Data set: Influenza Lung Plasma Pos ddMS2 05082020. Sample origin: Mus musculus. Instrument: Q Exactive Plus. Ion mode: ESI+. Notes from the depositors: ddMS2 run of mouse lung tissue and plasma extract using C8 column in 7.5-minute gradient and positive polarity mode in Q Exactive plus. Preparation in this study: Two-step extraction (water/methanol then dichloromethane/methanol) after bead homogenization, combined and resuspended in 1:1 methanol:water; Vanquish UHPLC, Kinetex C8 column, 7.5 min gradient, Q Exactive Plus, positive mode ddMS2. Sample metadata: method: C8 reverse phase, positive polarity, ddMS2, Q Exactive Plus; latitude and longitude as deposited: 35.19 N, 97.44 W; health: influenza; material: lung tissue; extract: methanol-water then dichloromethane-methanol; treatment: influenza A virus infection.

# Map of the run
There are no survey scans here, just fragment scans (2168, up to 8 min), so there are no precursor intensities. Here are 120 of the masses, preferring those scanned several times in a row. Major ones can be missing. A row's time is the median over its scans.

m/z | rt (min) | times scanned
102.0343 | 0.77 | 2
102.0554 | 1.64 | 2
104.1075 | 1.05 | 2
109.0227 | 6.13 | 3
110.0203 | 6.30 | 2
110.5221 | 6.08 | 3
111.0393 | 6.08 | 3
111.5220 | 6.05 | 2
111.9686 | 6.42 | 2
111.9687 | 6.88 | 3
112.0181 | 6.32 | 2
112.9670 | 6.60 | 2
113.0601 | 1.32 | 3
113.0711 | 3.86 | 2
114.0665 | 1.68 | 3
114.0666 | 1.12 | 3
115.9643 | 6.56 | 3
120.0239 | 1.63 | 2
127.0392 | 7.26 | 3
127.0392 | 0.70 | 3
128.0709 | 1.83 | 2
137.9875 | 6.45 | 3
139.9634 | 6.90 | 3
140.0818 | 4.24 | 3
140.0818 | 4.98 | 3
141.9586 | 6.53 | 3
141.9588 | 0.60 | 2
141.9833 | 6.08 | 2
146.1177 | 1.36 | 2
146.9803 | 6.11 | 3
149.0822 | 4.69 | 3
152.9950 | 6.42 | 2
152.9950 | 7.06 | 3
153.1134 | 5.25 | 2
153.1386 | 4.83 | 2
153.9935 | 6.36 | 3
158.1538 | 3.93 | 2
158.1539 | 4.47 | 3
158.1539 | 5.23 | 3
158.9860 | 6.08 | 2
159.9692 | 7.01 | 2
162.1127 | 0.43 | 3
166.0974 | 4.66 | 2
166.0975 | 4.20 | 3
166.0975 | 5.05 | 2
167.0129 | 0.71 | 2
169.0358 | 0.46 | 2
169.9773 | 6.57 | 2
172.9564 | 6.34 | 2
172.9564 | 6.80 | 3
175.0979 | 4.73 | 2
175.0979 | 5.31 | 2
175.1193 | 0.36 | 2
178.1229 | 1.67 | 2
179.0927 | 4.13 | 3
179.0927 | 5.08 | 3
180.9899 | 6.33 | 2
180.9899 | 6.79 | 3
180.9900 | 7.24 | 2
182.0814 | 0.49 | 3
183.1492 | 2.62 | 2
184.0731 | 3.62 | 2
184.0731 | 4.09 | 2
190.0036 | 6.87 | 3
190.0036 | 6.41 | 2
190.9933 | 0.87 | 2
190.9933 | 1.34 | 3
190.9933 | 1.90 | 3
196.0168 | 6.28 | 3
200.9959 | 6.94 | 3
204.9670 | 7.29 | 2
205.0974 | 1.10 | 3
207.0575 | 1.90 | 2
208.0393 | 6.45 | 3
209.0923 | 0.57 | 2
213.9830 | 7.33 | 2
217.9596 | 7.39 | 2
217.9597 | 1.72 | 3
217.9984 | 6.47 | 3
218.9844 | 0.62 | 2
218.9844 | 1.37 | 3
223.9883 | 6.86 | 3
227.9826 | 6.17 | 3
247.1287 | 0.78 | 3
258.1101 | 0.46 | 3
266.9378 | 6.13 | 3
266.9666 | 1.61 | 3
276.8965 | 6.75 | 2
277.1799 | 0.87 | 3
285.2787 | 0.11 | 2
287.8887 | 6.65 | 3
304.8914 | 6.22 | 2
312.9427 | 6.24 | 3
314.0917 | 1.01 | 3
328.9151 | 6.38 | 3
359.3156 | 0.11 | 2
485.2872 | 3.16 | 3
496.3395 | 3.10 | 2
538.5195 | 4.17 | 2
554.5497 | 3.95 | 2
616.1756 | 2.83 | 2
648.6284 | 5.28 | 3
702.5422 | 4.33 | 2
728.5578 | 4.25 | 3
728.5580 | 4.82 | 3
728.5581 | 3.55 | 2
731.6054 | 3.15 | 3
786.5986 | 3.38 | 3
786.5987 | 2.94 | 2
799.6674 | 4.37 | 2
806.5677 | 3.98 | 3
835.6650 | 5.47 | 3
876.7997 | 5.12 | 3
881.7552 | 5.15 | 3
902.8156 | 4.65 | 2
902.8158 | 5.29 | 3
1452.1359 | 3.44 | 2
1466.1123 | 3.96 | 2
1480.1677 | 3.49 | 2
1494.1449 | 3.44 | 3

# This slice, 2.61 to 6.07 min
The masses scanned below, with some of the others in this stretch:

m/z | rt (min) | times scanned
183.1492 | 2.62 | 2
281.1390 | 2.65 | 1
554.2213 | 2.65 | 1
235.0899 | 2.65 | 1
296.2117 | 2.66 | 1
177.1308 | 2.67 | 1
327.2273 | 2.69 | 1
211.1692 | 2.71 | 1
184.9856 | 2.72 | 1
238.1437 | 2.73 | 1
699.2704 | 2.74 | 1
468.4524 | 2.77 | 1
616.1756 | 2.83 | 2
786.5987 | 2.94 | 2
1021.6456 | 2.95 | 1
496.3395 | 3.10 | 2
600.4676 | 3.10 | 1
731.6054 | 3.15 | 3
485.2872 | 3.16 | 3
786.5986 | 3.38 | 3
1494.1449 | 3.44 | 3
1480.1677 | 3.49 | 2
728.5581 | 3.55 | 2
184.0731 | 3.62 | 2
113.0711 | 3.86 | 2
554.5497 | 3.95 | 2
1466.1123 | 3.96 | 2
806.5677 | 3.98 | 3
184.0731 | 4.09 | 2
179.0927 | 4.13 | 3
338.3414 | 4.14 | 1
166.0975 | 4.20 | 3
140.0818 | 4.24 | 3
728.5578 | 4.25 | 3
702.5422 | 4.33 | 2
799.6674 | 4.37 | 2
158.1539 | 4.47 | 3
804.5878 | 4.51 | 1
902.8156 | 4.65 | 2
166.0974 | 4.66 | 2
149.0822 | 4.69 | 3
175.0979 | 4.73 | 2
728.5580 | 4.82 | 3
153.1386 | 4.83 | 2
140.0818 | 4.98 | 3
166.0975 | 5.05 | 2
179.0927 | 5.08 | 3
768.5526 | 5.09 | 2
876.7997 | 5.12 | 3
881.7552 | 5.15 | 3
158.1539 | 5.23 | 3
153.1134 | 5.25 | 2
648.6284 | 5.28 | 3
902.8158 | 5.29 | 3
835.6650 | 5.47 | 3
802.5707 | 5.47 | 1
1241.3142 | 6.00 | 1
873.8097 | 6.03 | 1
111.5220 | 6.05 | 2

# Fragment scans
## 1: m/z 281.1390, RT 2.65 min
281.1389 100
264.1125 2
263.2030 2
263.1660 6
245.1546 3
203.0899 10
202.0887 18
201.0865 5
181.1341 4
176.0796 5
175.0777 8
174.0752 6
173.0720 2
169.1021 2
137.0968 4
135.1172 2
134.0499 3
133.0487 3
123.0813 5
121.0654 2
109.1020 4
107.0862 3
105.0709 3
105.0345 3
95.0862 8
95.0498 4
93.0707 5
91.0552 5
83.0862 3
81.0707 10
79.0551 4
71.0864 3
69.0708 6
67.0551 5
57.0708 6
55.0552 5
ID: Tentative composition C15H21O5+. Another ion of the same compound would help confirm this.
Peak assignments: 55.0552 = C4H7+; 57.0708 = C4H9+; 67.0551 = C5H7+; 69.0708 = C5H9+; 71.0864 = C5H11+; 79.0551 = C6H7+; 81.0707 = C6H9+; 83.0862 = C6H11+; 91.0552 = C7H7+; 93.0707 = C7H9+; 95.0498 = C6H7O+; 95.0862 = C7H11+; 105.0345 = C7H5O+; 105.0709 = C8H9+; 107.0862 = C8H11+; 109.1020 = C8H13+; 121.0654 = C8H9O+; 123.0813 = C8H11O+; 135.1172 = C10H15+; 137.0968 = C9H13O+; 169.1021 = C13H13+; 281.1389 = C15H21O5+ precursor

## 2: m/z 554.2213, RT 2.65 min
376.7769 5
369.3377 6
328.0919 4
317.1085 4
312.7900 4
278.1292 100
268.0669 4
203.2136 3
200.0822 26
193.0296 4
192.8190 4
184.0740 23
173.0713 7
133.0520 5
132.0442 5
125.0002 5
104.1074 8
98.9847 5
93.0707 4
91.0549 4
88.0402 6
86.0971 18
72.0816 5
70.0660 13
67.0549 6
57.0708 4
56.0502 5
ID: Low-mass fragments fit 104.1074 C5H14NO+, 88.0402 C3H6NO2+, 86.0971 C5H12N+, 70.0660 C4H8N+, 67.0549 C5H7+. No formula scored well. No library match.

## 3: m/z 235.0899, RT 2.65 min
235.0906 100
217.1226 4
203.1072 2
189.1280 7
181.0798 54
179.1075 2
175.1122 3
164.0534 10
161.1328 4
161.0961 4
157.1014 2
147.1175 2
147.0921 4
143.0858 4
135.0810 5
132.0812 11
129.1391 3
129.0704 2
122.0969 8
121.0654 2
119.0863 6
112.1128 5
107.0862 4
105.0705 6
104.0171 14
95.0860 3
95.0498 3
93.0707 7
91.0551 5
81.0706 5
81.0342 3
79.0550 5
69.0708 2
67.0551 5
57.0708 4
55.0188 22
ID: Likely formula C12H14N2OS ([M+H]+, ion C12H15N2OS+).
Peak assignments: 55.0188 = C3H3O+; 57.0708 = C4H9+; 67.0551 = C5H7+; 69.0708 = C5H9+; 79.0550 = C6H7+; 81.0342 = C5H5O+; 81.0706 = C6H9+; 91.0551 = C7H7+; 93.0707 = C7H9+; 95.0498 = C6H7O+; 95.0860 = C7H11+; 104.0171 = C3H6NOS+; 105.0705 = C8H9+; 107.0862 = C8H11+; 119.0863 = C9H11+; 121.0654 = C8H9O+; 122.0969 = C8H12N+; 129.0704 = C10H9+; 132.0812 = C9H10N+; 135.0810 = C9H11O+; 143.0858 = C11H11+ loss of CH4N2OS; 147.0921 = C9H11N2+ loss of C3H4OS; 147.1175 = C11H15+ loss of CN2OS; 157.1014 = C12H13+ loss of H2N2OS; 161.0961 = C11H13O+ loss of CH2N2S; 164.0534 = C9H10NS+ loss of C3H5NO; 175.1122 = C12H15O+ loss of N2S; 181.0798 = C9H13N2S+ loss of C3H2O; 235.0906 = C12H15N2OS+ precursor
Candidates for C12H14N2OS [M+H]+, with the chance of each: 2-(2,6-dimethylphenyl)imino-1,3-thiazinan-4-one, Cc1cccc(C)c1N=C1NC(=O)CCS1, p=28%; 2-(2,4-dimethylphenyl)imino-1,3-thiazinan-4-one, Cc1ccc(N=C2NC(=O)CCS2)c(C)c1, p=18%; not listed, p=54%

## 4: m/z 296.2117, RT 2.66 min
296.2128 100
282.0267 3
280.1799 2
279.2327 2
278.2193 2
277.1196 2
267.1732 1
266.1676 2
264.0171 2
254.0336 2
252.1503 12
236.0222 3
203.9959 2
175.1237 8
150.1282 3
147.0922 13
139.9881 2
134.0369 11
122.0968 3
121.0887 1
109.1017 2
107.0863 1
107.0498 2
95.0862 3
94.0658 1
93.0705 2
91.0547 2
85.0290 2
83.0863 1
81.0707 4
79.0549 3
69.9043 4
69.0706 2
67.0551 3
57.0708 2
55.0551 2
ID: Tentative composition C19H26N3+.
Peak assignments: 55.0551 = C4H7+; 57.0708 = C4H9+; 67.0551 = C5H7+; 69.0706 = C5H9+; 79.0549 = C6H7+; 81.0707 = C6H9+; 83.0863 = C6H11+; 91.0547 = C7H7+; 93.0705 = C7H9+; 94.0658 = C6H8N+; 95.0862 = C7H11+; 107.0863 = C8H11+; 109.1017 = C8H13+; 121.0887 = C8H11N+•; 122.0968 = C8H12N+; 147.0922 = C9H11N2+; 150.1282 = C10H16N+; 175.1237 = C11H15N2+; 252.1503 = C16H18N3+ loss of C3H8; 266.1676 = C17H20N3+ loss of C2H6; 296.2128 = C19H26N3+ precursor
Candidates for C19H25N3 [M+H]+, with the chance of each: CCNc1ccc(C(=N)c2ccc(N(CC)CC)cc2)cc1 (in silico), p=12%; CCN(CC)c1ccc(C(=N)c2ccc(N(C)C)cc2)cc1, p=6%; not listed, p=82%

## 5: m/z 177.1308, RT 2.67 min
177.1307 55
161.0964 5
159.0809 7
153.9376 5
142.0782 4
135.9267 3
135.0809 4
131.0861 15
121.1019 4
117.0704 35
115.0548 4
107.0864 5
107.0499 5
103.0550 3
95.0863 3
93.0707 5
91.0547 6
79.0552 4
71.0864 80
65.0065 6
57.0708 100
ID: Likely formula C9H20OS ([M+H]+, ion C9H21OS+).
Peak assignments: 57.0708 = C4H9+; 65.0065 = CH5OS+; 71.0864 = C5H11+; 177.1307 = C9H21OS+ precursor

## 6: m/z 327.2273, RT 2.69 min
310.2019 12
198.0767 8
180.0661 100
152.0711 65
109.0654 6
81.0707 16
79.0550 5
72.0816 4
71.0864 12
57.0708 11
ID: Likely formula C17H27NO4 ([M+NH4]+, ion C17H31N2O4+).
Peak assignments: 57.0708 = C4H9+; 71.0864 = C5H11+; 79.0550 = C6H7+; 81.0707 = C6H9+; 109.0654 = C7H9O+; 152.0711 = C8H10NO2+; 198.0767 = C9H12NO4+; 310.2019 = C17H28NO4+ loss of NH3

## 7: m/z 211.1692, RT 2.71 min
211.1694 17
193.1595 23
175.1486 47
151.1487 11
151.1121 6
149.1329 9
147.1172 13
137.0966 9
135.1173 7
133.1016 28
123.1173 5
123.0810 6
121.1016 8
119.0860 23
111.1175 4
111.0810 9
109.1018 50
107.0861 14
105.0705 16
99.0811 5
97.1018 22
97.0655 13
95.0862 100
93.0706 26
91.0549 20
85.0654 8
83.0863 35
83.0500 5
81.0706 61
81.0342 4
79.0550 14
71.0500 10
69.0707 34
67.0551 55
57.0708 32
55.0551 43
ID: Probably FA 13:1;O, C13H24O3, as [M+H-H2O]+.
Peak assignments: 55.0551 = C4H7+; 57.0708 = C4H9+; 67.0551 = C5H7+; 69.0707 = C5H9+; 71.0500 = C4H7O+; 79.0550 = C6H7+; 81.0342 = C5H5O+; 81.0706 = C6H9+; 83.0500 = C5H7O+; 83.0863 = C6H11+; 85.0654 = C5H9O+; 91.0549 = C7H7+; 93.0706 = C7H9+; 95.0862 = C7H11+; 97.0655 = C6H9O+; 97.1018 = C7H13+; 99.0811 = C6H11O+; 105.0705 = C8H9+; 107.0861 = C8H11+; 109.1018 = C8H13+; 111.0810 = C7H11O+; 111.1175 = C8H15+; 121.1016 = C9H13+ loss of C4H10O2; 123.0810 = C8H11O+ loss of C5H12O; 123.1173 = C9H15+ loss of C4H8O2; 133.1016 = C10H13+; 135.1173 = C10H15+ loss of C3H8O2; 137.0966 = C9H13O+ loss of C4H10O; 147.1172 = C11H15+; 149.1329 = C11H17+ loss of C2H6O2; 151.1121 = C10H15O+ loss of C3H8O; 151.1487 = C11H19+ loss of C2H4O2; 175.1486 = C13H19+ loss of 2 H2O; 193.1595 = C13H21O+ loss of H2O; 211.1694 = C13H23O2+ precursor

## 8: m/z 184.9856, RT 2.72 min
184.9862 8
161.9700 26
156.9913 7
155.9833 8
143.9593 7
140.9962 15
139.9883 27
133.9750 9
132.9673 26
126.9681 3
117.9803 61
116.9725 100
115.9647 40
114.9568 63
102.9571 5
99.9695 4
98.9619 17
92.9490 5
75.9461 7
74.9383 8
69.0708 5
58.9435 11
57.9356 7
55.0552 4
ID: Reads as inorganic or metal-containing ion.

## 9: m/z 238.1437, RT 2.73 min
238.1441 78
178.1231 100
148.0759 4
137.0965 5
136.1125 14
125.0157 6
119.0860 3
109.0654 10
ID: Likely formula C13H19NO3 ([M+H]+, ion C13H20NO3+).
Peak assignments: 109.0654 = C7H9O+; 136.1125 = C9H14N+; 137.0965 = C9H13O+; 178.1231 = C11H16NO+ loss of C2H4O2; 238.1441 = C13H20NO3+ precursor

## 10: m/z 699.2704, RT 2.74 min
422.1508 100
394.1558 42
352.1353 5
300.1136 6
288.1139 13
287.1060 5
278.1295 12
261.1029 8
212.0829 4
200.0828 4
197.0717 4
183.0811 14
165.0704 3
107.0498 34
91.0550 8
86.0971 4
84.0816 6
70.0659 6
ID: Low-mass fragments fit 107.0498 C7H7O+, 91.0550 C7H7+, 84.0816 C5H10N+, 70.0659 C4H8N+. No formula scored well. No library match.

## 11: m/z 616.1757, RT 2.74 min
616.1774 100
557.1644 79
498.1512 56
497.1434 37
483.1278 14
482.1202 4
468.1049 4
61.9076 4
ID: Candidate ion formulas, none certain: C40H26NO6+, score 0.10. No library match.

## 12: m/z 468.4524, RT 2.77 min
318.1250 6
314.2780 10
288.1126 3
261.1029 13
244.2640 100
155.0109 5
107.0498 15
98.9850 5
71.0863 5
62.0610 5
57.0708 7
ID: Low-mass fragments fit 107.0498 C7H7O+, 57.0708 C4H9+. Candidate ion formulas, none certain: C28H58N3O2+, score 0.22. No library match.

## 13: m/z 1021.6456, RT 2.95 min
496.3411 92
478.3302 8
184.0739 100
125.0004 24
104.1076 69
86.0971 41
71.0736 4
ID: Low-mass fragments fit 104.1076 C5H14NO+, 86.0971 C5H12N+. No formula scored well. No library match.

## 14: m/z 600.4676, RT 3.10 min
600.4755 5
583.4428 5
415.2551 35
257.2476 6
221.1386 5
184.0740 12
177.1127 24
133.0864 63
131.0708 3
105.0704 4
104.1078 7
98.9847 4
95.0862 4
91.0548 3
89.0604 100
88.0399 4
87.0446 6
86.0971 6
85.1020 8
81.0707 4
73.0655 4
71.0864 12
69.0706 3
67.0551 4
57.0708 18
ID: The ion is C30H66NO10+.
Peak assignments: 57.0708 = C4H9+; 67.0551 = C5H7+; 71.0864 = C5H11+; 73.0655 = C4H9O+; 81.0707 = C6H9+; 85.1020 = C6H13+; 87.0446 = C4H7O2+; 89.0604 = C4H9O2+; 133.0864 = C6H13O3+; 177.1127 = C8H17O4+; 415.2551 = C18H39O10+; 583.4428 = C30H63O10+ loss of NH3; 600.4755 = C30H66NO10+ precursor

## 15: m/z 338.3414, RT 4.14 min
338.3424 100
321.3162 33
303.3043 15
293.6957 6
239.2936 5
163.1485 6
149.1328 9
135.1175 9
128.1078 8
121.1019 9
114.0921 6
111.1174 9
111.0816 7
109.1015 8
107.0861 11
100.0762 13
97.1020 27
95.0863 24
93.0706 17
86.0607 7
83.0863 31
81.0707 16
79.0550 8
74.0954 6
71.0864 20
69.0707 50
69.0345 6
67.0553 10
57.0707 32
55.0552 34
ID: The ion is C22H44NO+.
Peak assignments: 55.0552 = C4H7+; 57.0707 = C4H9+; 67.0553 = C5H7+; 69.0345 = C4H5O+; 69.0707 = C5H9+; 71.0864 = C5H11+; 79.0550 = C6H7+; 81.0707 = C6H9+; 83.0863 = C6H11+; 86.0607 = C4H8NO+; 93.0706 = C7H9+; 95.0863 = C7H11+; 97.1020 = C7H13+; 100.0762 = C5H10NO+; 107.0861 = C8H11+; 109.1015 = C8H13+; 111.0816 = C7H11O+; 111.1174 = C8H15+; 114.0921 = C6H12NO+; 121.1019 = C9H13+; 128.1078 = C7H14NO+; 135.1175 = C10H15+; 149.1328 = C11H17+; 163.1485 = C12H19+; 321.3162 = C22H41O+ loss of NH3; 338.3424 = C22H44NO+ precursor

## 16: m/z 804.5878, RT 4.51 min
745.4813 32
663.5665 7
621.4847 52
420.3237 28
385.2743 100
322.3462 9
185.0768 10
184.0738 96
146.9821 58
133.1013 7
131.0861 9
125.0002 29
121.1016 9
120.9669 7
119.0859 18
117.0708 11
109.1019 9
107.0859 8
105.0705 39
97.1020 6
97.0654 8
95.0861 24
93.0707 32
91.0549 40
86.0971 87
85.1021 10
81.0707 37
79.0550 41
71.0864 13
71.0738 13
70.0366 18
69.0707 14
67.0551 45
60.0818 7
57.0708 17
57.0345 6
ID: The ion is C47H83NO7P+. Class: Glycerophospholipids.
Peak assignments: 57.0345 = C3H5O+; 57.0708 = C4H9+; 60.0818 = C3H10N+; 67.0551 = C5H7+; 69.0707 = C5H9+; 71.0864 = C5H11+; 79.0550 = C6H7+; 81.0707 = C6H9+; 85.1021 = C6H13+; 86.0971 = C5H12N+; 91.0549 = C7H7+; 93.0707 = C7H9+; 95.0861 = C7H11+; 97.0654 = C6H9O+; 97.1020 = C7H13+; 105.0705 = C8H9+; 107.0859 = C8H11+; 109.1019 = C8H13+; 117.0708 = C9H9+; 119.0859 = C9H11+; 121.1016 = C9H13+; 125.0002 = C2H6O4P+; 131.0861 = C10H11+; 133.1013 = C10H13+; 184.0738 = C5H15NO4P+

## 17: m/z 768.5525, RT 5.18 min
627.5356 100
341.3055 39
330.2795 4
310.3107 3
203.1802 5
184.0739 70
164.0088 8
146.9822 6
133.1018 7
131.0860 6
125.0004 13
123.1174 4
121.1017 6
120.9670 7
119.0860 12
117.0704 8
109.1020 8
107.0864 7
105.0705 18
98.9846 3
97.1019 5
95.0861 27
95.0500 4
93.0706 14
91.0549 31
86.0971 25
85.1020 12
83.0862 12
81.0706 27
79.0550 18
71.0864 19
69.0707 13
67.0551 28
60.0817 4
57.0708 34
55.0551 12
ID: The ion is C43H79NO8P+. Class: Glycerophospholipids.
Peak assignments: 55.0551 = C4H7+; 57.0708 = C4H9+; 60.0817 = C3H10N+; 67.0551 = C5H7+; 69.0707 = C5H9+; 71.0864 = C5H11+; 79.0550 = C6H7+; 81.0706 = C6H9+; 83.0862 = C6H11+; 85.1020 = C6H13+; 86.0971 = C5H12N+; 91.0549 = C7H7+; 93.0706 = C7H9+; 95.0500 = C6H7O+; 95.0861 = C7H11+; 97.1019 = C7H13+; 105.0705 = C8H9+; 107.0864 = C8H11+; 109.1020 = C8H13+; 117.0704 = C9H9+; 119.0860 = C9H11+; 121.1017 = C9H13+; 125.0004 = C2H6O4P+; 131.0860 = C10H11+; 133.1018 = C10H13+; 184.0739 = C5H15NO4P+; 203.1802 = C15H23+; 330.2795 = C22H36NO+; 341.3055 = C21H41O3+; 627.5356 = C41H71O4+

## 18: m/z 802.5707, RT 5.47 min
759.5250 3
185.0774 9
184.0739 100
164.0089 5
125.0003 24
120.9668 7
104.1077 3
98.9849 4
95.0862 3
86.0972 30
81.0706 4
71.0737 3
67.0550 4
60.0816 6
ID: The ion is C45H82NNaO7P+. Another ion of the same compound would help confirm this.
Peak assignments: 60.0816 = C3H10N+; 67.0550 = C5H7+; 86.0972 = C5H12N+; 164.0089 = C2H8NNaO4P+

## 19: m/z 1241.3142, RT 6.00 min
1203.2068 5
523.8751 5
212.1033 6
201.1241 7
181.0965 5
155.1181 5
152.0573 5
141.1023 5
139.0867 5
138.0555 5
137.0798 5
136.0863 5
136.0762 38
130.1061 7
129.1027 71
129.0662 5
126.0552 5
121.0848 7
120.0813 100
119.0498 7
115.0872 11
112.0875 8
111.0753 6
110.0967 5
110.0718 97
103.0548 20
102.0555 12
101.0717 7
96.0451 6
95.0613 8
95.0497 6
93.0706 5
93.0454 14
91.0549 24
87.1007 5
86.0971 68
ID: Low-mass fragments fit 120.0813 C8H10N+, 115.0872 C5H11N2O+, 112.0875 C5H10N3+, 110.0967 C7H12N+, 110.0718 C5H8N3+, 103.0548 C8H7+, 102.0555 C4H8NO2+, 101.0717 C4H9N2O+, 96.0451 C5H6NO+, 95.0613 C5H7N2+, 95.0497 C6H7O+, 93.0706 C7H9+, 93.0454 C5H5N2+, 91.0549 C7H7+, 86.0971 C5H12N+. No formula scored well. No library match.

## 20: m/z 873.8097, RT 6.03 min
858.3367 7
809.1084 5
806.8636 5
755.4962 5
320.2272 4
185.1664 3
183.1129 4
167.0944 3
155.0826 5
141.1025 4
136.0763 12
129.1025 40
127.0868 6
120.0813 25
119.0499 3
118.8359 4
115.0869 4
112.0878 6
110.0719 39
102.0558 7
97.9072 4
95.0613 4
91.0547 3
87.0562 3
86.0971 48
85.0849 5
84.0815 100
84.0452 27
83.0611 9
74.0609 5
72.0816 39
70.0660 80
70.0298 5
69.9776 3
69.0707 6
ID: Low-mass fragments fit 155.0826 C7H11N2O2+, 136.0763 C8H10NO+, 120.0813 C8H10N+, 112.0878 C5H10N3+, 110.0719 C5H8N3+, 102.0558 C4H8NO2+, 86.0971 C5H12N+, 84.0815 C5H10N+, 84.0452 C4H6NO+, 83.0611 C4H7N2+, 72.0816 C4H10N+, 70.0660 C4H8N+, 70.0298 C3H4NO+, 69.0707 C5H9+. No formula scored well. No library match.

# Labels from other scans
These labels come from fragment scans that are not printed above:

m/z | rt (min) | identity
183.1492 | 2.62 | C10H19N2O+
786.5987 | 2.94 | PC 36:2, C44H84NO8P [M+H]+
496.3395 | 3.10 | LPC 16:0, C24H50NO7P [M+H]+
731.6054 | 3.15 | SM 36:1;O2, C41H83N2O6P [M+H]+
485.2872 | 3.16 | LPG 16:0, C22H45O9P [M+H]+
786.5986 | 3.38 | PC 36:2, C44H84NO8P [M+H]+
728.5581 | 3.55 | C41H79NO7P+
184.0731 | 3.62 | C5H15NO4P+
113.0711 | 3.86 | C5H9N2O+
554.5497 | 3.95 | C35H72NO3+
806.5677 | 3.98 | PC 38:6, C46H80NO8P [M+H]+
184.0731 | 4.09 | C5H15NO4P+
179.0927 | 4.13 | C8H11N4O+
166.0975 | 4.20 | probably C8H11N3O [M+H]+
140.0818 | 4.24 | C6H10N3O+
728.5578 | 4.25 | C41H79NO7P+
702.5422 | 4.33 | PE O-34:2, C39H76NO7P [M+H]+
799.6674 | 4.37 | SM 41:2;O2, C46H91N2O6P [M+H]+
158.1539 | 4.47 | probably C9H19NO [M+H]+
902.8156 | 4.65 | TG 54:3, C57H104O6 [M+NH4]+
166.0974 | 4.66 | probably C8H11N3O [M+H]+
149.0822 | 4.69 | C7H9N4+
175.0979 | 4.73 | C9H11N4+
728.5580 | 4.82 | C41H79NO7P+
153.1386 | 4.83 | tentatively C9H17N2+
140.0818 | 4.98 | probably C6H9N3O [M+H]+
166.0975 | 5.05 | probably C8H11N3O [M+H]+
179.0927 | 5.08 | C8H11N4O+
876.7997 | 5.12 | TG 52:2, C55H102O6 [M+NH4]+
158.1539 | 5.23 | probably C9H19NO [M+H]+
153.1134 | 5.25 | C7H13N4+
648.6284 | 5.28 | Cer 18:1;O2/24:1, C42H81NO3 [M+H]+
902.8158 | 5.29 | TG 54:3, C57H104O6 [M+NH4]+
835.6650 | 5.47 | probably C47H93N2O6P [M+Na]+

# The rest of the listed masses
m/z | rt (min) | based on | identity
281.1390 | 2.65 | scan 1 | tentatively C15H21O5+
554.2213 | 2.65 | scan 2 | unknown
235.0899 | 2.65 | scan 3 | probably C12H14N2OS [M+H]+
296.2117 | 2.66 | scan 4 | tentatively C19H26N3+
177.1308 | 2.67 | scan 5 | probably C9H20OS [M+H]+
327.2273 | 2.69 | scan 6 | probably C17H27NO4 [M+NH4]+
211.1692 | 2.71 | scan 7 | likely FA 13:1;O, C13H24O3 [M+H-H2O]+
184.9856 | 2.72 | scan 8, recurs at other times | probably an inorganic or metal-containing ion (perhaps background, or a peak's tail)
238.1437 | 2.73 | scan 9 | probably C13H19NO3 [M+H]+
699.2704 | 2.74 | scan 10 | unknown
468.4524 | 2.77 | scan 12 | unknown
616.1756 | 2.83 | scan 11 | unknown
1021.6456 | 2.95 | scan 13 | unknown
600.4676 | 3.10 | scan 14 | C30H66NO10+, in a PEG-type series, so probably a contaminant
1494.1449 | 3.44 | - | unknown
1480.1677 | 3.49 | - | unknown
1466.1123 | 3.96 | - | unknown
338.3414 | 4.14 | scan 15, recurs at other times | C22H44NO+ (perhaps background, or a peak's tail)
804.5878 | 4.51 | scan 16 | C47H83NO7P+
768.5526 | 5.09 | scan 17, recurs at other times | C43H79NO8P+ (perhaps background, or a peak's tail)
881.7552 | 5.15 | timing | probably [M+Na]+ of the molecule that gives 876.7997 (TG 52:2)
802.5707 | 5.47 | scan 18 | probably C45H82NNaO7P+
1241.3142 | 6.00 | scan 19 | unknown
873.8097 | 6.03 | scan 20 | unknown
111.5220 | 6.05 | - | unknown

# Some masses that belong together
- At 5.12 min, 2 masses probably come from one molecule, TG 52:2 (C55H102O6): 876.7997 [M+NH4]+ and 881.7552 [M+Na]+.